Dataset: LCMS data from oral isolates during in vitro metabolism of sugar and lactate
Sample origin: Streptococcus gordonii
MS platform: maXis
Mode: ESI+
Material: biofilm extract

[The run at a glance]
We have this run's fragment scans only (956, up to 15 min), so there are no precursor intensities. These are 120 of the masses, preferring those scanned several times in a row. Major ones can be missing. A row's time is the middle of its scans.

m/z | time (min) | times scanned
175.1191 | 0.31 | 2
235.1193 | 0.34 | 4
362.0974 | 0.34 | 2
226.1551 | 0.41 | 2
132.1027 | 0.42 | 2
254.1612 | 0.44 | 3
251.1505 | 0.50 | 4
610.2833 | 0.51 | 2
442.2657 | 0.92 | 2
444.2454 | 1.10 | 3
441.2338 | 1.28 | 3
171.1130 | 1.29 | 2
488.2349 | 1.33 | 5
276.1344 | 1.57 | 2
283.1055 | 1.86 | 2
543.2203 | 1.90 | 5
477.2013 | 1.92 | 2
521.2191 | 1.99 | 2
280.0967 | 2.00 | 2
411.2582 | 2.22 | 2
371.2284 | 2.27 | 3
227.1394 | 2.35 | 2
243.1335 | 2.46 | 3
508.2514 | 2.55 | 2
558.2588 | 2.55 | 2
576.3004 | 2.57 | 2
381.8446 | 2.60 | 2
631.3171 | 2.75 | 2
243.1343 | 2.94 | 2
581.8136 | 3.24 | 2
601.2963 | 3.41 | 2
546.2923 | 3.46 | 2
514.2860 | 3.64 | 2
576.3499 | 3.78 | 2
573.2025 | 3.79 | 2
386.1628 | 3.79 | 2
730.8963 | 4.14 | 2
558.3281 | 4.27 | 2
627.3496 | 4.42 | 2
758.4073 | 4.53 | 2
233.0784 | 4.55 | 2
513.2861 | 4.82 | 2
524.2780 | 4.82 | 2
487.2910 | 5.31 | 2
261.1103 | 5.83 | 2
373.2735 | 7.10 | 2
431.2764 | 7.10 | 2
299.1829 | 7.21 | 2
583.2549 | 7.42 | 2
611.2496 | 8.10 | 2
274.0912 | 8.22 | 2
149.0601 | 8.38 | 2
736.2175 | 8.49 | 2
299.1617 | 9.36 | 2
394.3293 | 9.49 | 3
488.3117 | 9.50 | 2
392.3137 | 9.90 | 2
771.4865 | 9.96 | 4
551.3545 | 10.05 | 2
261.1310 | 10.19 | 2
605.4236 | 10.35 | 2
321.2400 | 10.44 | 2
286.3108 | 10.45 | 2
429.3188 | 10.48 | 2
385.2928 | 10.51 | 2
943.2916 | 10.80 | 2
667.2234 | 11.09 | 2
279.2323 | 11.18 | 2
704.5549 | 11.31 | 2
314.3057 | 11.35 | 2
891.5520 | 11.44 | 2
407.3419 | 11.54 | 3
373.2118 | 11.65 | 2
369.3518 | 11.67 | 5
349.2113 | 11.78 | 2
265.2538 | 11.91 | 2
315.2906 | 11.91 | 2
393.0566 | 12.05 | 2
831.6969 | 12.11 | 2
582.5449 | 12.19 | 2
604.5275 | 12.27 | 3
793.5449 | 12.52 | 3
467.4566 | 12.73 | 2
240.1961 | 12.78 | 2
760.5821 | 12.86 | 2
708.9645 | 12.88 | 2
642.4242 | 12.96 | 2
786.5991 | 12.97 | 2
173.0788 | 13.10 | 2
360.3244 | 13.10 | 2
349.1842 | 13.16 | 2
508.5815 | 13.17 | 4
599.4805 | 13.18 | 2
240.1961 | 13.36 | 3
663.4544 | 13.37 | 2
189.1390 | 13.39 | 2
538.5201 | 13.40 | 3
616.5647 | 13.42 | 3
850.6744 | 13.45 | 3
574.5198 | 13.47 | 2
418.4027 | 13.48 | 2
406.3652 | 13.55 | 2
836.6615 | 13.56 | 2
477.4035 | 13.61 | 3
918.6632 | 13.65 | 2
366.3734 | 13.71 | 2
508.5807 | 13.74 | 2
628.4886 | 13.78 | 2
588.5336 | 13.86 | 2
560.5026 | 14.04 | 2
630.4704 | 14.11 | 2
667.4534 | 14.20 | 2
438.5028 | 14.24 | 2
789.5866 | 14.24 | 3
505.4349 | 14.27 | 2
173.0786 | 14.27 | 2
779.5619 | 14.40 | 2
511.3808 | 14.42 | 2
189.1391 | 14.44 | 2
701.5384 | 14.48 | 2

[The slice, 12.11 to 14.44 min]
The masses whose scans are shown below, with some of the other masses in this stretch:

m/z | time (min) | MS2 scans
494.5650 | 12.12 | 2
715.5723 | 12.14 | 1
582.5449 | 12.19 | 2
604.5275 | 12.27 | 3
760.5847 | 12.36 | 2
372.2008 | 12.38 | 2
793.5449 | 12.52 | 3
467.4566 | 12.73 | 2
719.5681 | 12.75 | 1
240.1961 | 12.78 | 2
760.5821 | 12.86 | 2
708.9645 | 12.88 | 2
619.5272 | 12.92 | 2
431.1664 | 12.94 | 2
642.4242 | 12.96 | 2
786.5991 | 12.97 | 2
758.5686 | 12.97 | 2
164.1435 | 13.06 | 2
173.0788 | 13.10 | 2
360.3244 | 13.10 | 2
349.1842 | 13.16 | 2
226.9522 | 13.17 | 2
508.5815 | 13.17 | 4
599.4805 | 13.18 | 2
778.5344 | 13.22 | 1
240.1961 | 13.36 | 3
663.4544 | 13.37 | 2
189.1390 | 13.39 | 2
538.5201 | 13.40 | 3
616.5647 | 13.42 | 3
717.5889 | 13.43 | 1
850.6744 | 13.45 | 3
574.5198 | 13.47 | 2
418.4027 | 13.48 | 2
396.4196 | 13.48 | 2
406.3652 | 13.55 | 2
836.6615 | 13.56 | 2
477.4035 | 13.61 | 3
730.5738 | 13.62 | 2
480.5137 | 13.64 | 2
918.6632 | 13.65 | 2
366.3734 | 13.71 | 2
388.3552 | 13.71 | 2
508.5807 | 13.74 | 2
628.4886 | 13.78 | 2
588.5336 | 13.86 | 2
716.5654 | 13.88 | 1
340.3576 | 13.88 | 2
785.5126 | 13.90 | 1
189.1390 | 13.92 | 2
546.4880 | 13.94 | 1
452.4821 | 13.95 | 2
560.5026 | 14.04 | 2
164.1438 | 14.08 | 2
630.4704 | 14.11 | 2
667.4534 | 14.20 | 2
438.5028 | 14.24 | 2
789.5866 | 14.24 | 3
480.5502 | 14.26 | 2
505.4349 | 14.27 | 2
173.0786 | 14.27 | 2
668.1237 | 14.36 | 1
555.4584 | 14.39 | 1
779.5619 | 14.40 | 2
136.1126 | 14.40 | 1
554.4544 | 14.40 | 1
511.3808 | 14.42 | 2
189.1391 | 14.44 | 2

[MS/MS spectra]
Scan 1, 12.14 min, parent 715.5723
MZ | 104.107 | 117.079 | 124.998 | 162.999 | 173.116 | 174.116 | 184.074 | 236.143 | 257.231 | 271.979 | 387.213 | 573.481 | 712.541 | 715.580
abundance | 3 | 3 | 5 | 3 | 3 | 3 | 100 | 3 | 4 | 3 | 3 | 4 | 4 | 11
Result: Likely formula C40H79N2O6P ([M+H]+, ion C40H80N2O6P+). Estimated probability 0.75.

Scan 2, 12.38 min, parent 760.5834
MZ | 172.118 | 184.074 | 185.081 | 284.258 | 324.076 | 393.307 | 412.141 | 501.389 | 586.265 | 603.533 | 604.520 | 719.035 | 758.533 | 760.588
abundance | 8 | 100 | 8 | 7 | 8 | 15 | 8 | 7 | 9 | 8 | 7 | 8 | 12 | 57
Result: [M+H]+ of PC 34:1, C42H82NO8P. Estimated probability 0.93.
Peak formulas, by exact mass: 760.588 = C42H83NO8P+ (precursor) | 603.533 = C39H71O4+ | 284.258 = C17H34NO2+ | 185.081 = C9H13O4+

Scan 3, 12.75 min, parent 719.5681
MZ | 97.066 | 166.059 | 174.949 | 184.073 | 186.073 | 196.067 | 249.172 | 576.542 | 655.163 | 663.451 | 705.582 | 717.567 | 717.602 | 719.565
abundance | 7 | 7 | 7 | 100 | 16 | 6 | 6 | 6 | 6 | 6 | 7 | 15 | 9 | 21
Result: Tentative composition C39H80N2O7P+. This ion alone may not settle the call. Estimated probability 0.60.
Peak formulas, by exact mass: 719.565 = C39H80N2O7P+ (precursor) | 576.542 = C34H75NO3P+ (C5H5NO4 lost) | 186.073 = C8H12NO4+ | 97.066 = C6H9O+

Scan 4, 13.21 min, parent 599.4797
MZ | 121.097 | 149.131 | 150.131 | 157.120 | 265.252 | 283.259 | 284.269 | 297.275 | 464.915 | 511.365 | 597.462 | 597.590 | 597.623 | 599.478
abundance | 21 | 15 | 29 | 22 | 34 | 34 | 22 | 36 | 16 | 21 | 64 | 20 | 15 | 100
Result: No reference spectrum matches. Formula: undetermined.

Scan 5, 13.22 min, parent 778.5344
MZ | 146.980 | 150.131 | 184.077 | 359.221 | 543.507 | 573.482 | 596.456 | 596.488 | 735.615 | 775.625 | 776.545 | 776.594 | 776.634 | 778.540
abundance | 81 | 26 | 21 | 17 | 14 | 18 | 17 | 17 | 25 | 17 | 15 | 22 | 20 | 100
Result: Tentative composition C42H78NNaO8P+. This ion alone may not settle the call.

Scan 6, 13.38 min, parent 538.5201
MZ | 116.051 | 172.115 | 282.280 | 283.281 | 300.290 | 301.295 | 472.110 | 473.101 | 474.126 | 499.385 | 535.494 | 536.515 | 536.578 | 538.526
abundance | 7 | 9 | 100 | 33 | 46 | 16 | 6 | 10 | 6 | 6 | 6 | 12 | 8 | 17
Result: A weak lead: Cer 34:1;O2, C34H67NO3, [M+H]+. Estimated probability 0.55.
Peak formulas, by exact mass: 300.290 = C18H38NO2+ | 282.280 = C18H36NO+

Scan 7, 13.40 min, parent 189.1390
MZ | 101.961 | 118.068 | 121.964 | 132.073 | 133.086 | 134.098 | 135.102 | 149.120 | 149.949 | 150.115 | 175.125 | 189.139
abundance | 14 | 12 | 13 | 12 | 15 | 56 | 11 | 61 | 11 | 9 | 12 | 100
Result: Likely formula C12H16N2 ([M+H]+, ion C12H17N2+). Estimated probability 0.74.
Structure candidates for C12H16N2 [M+H]+, most likely first: 0.34 Ipidacrine, Nc1c2c(nc3c1CCC3)CCCC2 | 0.03 2-(2,3,5,6-tetramethylanilino)acetonitrile, Cc1cc(C)c(C)c(NCC#N)c1C | 0.63 not listed
Peak formulas, by exact mass: 189.139 = C12H17N2+ (precursor) | 134.098 = C9H12N+ (C3H5N lost)

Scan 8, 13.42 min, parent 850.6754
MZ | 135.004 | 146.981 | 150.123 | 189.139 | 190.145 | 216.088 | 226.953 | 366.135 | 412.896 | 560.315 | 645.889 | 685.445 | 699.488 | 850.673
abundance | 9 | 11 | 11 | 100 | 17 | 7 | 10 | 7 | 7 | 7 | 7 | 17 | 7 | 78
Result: Tentative composition C48H93NNaO9+. This ion alone may not settle the call. Much of the strong signal is not assigned to this ion.

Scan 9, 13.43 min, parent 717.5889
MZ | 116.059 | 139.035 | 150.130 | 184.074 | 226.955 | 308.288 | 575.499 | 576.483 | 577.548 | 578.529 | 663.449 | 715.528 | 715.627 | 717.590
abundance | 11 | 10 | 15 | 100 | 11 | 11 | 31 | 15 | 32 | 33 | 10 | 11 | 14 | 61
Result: Likely the lipid SM 35:1;O2 (C40H81N2O6P, [M+H]+). Estimated probability 0.75.
Peak formulas, by exact mass: 717.590 = C40H82N2O6P+ (precursor) | 578.529 = C33H73NO4P+ (C7H9NO2 lost)

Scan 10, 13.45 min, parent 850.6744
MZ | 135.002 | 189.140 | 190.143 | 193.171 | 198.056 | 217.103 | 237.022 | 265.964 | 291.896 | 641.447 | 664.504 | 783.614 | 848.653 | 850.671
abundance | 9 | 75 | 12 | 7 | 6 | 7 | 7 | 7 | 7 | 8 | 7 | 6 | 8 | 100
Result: Tentative composition C48H93NNaO9+. This ion alone may not settle the call.

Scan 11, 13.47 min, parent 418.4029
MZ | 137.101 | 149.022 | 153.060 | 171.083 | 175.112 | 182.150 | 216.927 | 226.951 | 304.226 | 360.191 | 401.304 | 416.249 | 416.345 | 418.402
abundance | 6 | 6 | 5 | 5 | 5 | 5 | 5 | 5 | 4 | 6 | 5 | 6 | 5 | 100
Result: Tentative composition C26H53NNaO+. This ion alone may not settle the call.

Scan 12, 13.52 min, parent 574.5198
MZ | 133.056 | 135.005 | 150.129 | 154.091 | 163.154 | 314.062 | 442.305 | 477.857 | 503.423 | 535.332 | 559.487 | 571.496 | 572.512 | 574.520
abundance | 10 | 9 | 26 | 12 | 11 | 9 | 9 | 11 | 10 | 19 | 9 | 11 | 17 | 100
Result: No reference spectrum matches. Formula: undetermined. By mass alone: 163.154 C6H19N4O+, 150.129 C10H16N+.

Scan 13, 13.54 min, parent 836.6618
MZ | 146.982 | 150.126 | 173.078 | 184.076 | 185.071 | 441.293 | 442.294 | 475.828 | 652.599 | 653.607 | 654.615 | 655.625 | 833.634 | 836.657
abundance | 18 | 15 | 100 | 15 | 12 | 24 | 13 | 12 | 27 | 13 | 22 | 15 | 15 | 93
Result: A weak lead: HexCer 41:1;O3, C47H91NO9, [M+Na]+. This ion alone may not settle the call. Estimated probability 0.66.
Peak formulas, by exact mass: 836.657 = C47H91NNaO9+ (precursor) | 655.625 = C41H83O5+ (C6H8NNaO4 lost) | 653.607 = C41H81O5+ (C6H10NNaO4 lost) | 184.076 = C12H10NO+ | 173.078 = C6H14NaO4+

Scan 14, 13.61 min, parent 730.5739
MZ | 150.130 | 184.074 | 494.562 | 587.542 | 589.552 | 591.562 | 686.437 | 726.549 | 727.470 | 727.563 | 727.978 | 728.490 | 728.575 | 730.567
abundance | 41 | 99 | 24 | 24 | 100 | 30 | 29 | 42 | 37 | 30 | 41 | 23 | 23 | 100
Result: Tentative composition C41H81NO7P+. A better scan would help confirm this.

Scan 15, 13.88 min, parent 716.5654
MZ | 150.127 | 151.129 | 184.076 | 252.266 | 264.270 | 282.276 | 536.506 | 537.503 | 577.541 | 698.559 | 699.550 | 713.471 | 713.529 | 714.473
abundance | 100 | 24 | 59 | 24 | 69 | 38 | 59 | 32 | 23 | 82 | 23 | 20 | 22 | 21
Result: Level 3: PC O-32:2 | C40H78NO7P | [M+H]+.
Peak formulas, by exact mass: 537.503 = C38H65O+ | 536.506 = C34H66NO3+ (C6H13O4P lost) | 282.276 = C18H36NO+ | 264.270 = C18H34N+ | 252.266 = C17H34N+ | 184.076 = C12H10NO+ | 150.127 = C10H16N+

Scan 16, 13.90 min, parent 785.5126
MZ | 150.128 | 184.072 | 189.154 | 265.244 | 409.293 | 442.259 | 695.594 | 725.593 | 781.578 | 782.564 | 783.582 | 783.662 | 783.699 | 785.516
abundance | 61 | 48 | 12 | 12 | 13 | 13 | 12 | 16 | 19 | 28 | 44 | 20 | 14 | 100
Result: A weak lead: PS 35:5, C41H70NO10P, [M+NH4]+.

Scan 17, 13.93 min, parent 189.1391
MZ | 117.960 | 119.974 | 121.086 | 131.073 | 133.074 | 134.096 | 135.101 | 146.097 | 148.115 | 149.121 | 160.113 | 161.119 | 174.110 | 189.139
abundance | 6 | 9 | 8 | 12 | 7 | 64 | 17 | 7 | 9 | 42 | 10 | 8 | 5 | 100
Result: The ion is C12H17N2+. Estimated probability 1.00.
Peak formulas, by exact mass: 189.139 = C12H17N2+ (precursor) | 160.113 = C11H14N+ (CH3N lost) | 146.097 = C10H12N+ (C2H5N lost) | 134.096 = C9H12N+ (C3H5N lost) | 133.074 = C8H9N2+ (C4H8 lost)

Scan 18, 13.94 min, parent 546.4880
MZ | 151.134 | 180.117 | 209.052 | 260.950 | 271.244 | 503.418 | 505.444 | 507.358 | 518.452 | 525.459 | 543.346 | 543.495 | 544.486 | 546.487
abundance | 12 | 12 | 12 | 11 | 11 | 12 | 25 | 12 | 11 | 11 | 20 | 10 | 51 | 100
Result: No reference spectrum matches. Formula: undetermined. Mass differences fit C2H4 to 518.452.

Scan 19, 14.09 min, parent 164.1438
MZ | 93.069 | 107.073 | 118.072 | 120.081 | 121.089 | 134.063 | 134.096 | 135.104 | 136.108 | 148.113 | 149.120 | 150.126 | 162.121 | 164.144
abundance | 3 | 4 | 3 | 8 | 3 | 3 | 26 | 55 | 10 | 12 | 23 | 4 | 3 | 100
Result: Likely formula C11H17N ([M+H]+, ion C11H18N+). Estimated probability 0.96.
Peak formulas, by exact mass: 164.144 = C11H18N+ (precursor) | 148.113 = C10H14N+ (CH4 lost) | 134.096 = C9H12N+ (C2H6 lost) | 120.081 = C8H10N+ (C3H8 lost) | 93.069 = C7H9+ (C4H9N lost)

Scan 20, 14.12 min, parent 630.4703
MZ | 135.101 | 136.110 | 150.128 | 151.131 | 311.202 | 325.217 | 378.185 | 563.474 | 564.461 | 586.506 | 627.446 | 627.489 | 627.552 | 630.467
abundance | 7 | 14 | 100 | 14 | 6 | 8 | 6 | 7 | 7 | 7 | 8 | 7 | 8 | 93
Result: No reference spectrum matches. Formula: undetermined. By mass alone: 150.128 C10H16N+, 135.101 C6H15O3+.

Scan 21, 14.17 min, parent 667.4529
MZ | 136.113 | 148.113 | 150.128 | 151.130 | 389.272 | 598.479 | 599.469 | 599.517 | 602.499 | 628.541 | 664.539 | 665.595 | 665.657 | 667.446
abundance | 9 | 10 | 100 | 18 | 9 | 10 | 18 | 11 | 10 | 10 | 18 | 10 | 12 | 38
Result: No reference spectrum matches. Formula: undetermined. By mass alone: 150.128 C10H16N+, 136.113 C9H14N+.

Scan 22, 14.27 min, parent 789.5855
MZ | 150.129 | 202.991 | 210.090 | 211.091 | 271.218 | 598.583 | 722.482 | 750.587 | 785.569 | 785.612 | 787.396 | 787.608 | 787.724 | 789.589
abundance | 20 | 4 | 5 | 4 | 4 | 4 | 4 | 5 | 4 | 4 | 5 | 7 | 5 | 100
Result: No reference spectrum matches. Formula: undetermined. By mass alone: 150.129 C10H16N+.

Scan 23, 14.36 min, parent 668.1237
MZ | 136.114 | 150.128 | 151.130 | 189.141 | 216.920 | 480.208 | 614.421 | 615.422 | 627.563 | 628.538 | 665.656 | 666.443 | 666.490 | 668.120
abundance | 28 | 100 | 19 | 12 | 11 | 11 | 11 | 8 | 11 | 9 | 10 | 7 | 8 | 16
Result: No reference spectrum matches. Formula: undetermined. By mass alone: 150.128 C10H16N+.

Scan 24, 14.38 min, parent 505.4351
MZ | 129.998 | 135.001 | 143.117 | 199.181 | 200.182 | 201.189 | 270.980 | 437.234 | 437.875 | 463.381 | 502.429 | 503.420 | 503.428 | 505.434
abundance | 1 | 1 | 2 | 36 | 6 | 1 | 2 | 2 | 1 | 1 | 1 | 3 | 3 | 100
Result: Likely formula C29H58N2O3 ([M+Na]+, ion C29H58N2NaO3+). This ion alone may not settle the call. Estimated probability 0.90.
Peak formulas, by exact mass: 505.434 = C29H58N2NaO3+ (precursor) | 199.181 = C11H23N2O+ | 143.117 = C7H15N2O+

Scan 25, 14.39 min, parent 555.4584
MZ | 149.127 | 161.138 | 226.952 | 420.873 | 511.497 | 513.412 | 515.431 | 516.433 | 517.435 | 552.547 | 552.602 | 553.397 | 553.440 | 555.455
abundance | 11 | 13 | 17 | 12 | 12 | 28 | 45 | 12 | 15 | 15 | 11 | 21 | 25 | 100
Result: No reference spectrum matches. Formula: undetermined. Mass differences fit C3H6 to 513.412. By mass alone: 149.127 C6H17N2O2+.

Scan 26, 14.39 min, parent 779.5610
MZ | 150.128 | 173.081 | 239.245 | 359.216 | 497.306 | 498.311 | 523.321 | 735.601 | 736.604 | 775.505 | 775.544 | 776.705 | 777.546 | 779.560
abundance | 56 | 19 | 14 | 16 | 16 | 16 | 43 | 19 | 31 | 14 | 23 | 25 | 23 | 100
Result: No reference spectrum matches. Formula: undetermined. By mass alone: 150.128 C10H16N+.

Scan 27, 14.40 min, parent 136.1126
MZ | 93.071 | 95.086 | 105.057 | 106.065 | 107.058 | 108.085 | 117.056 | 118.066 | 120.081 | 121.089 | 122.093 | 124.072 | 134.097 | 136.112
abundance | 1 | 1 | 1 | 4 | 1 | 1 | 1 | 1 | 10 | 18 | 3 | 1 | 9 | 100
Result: The ion is C9H14N+. Estimated probability 1.00. Likely class: Pyridines and derivatives.
Peak formulas, by exact mass: 136.112 = C9H14N+ (precursor) | 120.081 = C8H10N+ (CH4 lost) | 106.065 = C7H8N+ (C2H6 lost) | 95.086 = C7H11+ (C2H3N lost) | 93.071 = C7H9+ (C2H5N lost)

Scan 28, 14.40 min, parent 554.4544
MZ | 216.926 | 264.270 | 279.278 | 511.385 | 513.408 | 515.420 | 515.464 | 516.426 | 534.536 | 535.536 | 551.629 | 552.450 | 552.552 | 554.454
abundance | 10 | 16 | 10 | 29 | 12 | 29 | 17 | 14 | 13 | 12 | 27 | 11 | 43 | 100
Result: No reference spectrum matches. Formula: undetermined.

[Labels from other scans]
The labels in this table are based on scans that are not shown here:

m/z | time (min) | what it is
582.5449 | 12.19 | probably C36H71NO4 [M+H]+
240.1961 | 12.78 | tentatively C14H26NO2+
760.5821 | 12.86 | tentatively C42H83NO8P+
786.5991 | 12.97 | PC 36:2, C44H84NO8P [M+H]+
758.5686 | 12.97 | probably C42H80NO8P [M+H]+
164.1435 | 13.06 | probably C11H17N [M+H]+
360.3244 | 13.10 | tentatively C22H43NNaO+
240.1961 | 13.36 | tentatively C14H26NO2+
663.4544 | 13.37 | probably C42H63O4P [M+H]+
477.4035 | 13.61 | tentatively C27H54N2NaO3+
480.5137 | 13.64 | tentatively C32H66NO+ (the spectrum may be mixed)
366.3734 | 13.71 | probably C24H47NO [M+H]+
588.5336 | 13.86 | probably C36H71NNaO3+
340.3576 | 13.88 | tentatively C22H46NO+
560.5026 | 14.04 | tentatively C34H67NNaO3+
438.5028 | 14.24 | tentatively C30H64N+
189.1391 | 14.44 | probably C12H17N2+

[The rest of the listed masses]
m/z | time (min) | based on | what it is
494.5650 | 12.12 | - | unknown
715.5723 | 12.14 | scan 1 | probably C40H79N2O6P [M+H]+
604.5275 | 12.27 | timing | probably [M+Na]+ of the molecule that gives 582.5449 (C36H71NO4)
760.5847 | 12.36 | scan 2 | PC 34:1, C42H82NO8P [M+H]+
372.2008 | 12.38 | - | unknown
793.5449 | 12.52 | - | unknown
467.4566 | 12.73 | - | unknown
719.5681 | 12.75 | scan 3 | tentatively C39H80N2O7P+
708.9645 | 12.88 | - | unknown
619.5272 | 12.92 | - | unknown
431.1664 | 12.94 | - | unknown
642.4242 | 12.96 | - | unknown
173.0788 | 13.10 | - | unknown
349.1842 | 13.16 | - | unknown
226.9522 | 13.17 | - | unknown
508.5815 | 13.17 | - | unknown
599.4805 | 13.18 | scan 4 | unknown
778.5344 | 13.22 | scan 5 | tentatively C42H78NNaO8P+
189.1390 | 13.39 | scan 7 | probably C12H16N2 [M+H]+
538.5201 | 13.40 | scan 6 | tentatively Cer 34:1;O2, C34H67NO3 [M+H]+
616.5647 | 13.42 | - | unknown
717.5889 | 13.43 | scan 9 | likely SM 35:1;O2, C40H81N2O6P [M+H]+
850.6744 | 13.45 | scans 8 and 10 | tentatively C48H93NNaO9+ (the spectrum may be mixed)
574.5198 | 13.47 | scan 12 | unknown
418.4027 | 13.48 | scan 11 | tentatively C26H53NNaO+
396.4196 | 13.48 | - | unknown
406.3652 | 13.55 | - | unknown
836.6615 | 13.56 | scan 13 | tentatively HexCer 41:1;O3, C47H91NO9 [M+Na]+
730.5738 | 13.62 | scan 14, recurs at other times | tentatively C41H81NO7P+ (perhaps background, or a peak's tail)
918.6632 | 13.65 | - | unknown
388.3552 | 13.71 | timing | probably [M+Na]+ of the molecule that gives 366.3734 (C24H47NO)
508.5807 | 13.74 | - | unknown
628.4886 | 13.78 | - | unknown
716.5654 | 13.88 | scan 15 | PC O-32:2, C40H78NO7P [M+H]+
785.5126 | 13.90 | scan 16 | tentatively PS 35:5, C41H70NO10P [M+NH4]+
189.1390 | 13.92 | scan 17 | C12H17N2+
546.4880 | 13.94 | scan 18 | unknown
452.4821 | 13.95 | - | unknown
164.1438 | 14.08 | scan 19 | probably C11H17N [M+H]+
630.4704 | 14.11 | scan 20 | unknown
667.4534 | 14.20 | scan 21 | unknown
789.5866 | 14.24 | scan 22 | unknown
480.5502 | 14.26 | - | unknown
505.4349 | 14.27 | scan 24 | probably C29H58N2O3 [M+Na]+
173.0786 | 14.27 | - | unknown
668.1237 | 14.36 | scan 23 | unknown
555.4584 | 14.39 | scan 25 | unknown
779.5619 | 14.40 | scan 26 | unknown
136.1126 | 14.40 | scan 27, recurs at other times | C9H14N+ (perhaps background, or a peak's tail)
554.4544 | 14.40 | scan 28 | unknown
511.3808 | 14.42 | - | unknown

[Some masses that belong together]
- At 12.19 min, 2 masses probably come from one molecule, C36H71NO4: 582.5449 [M+H]+ and 604.5275 [M+Na]+.
- At 13.71 min, 2 masses probably come from one molecule, C24H47NO: 366.3734 [M+H]+ and 388.3552 [M+Na]+.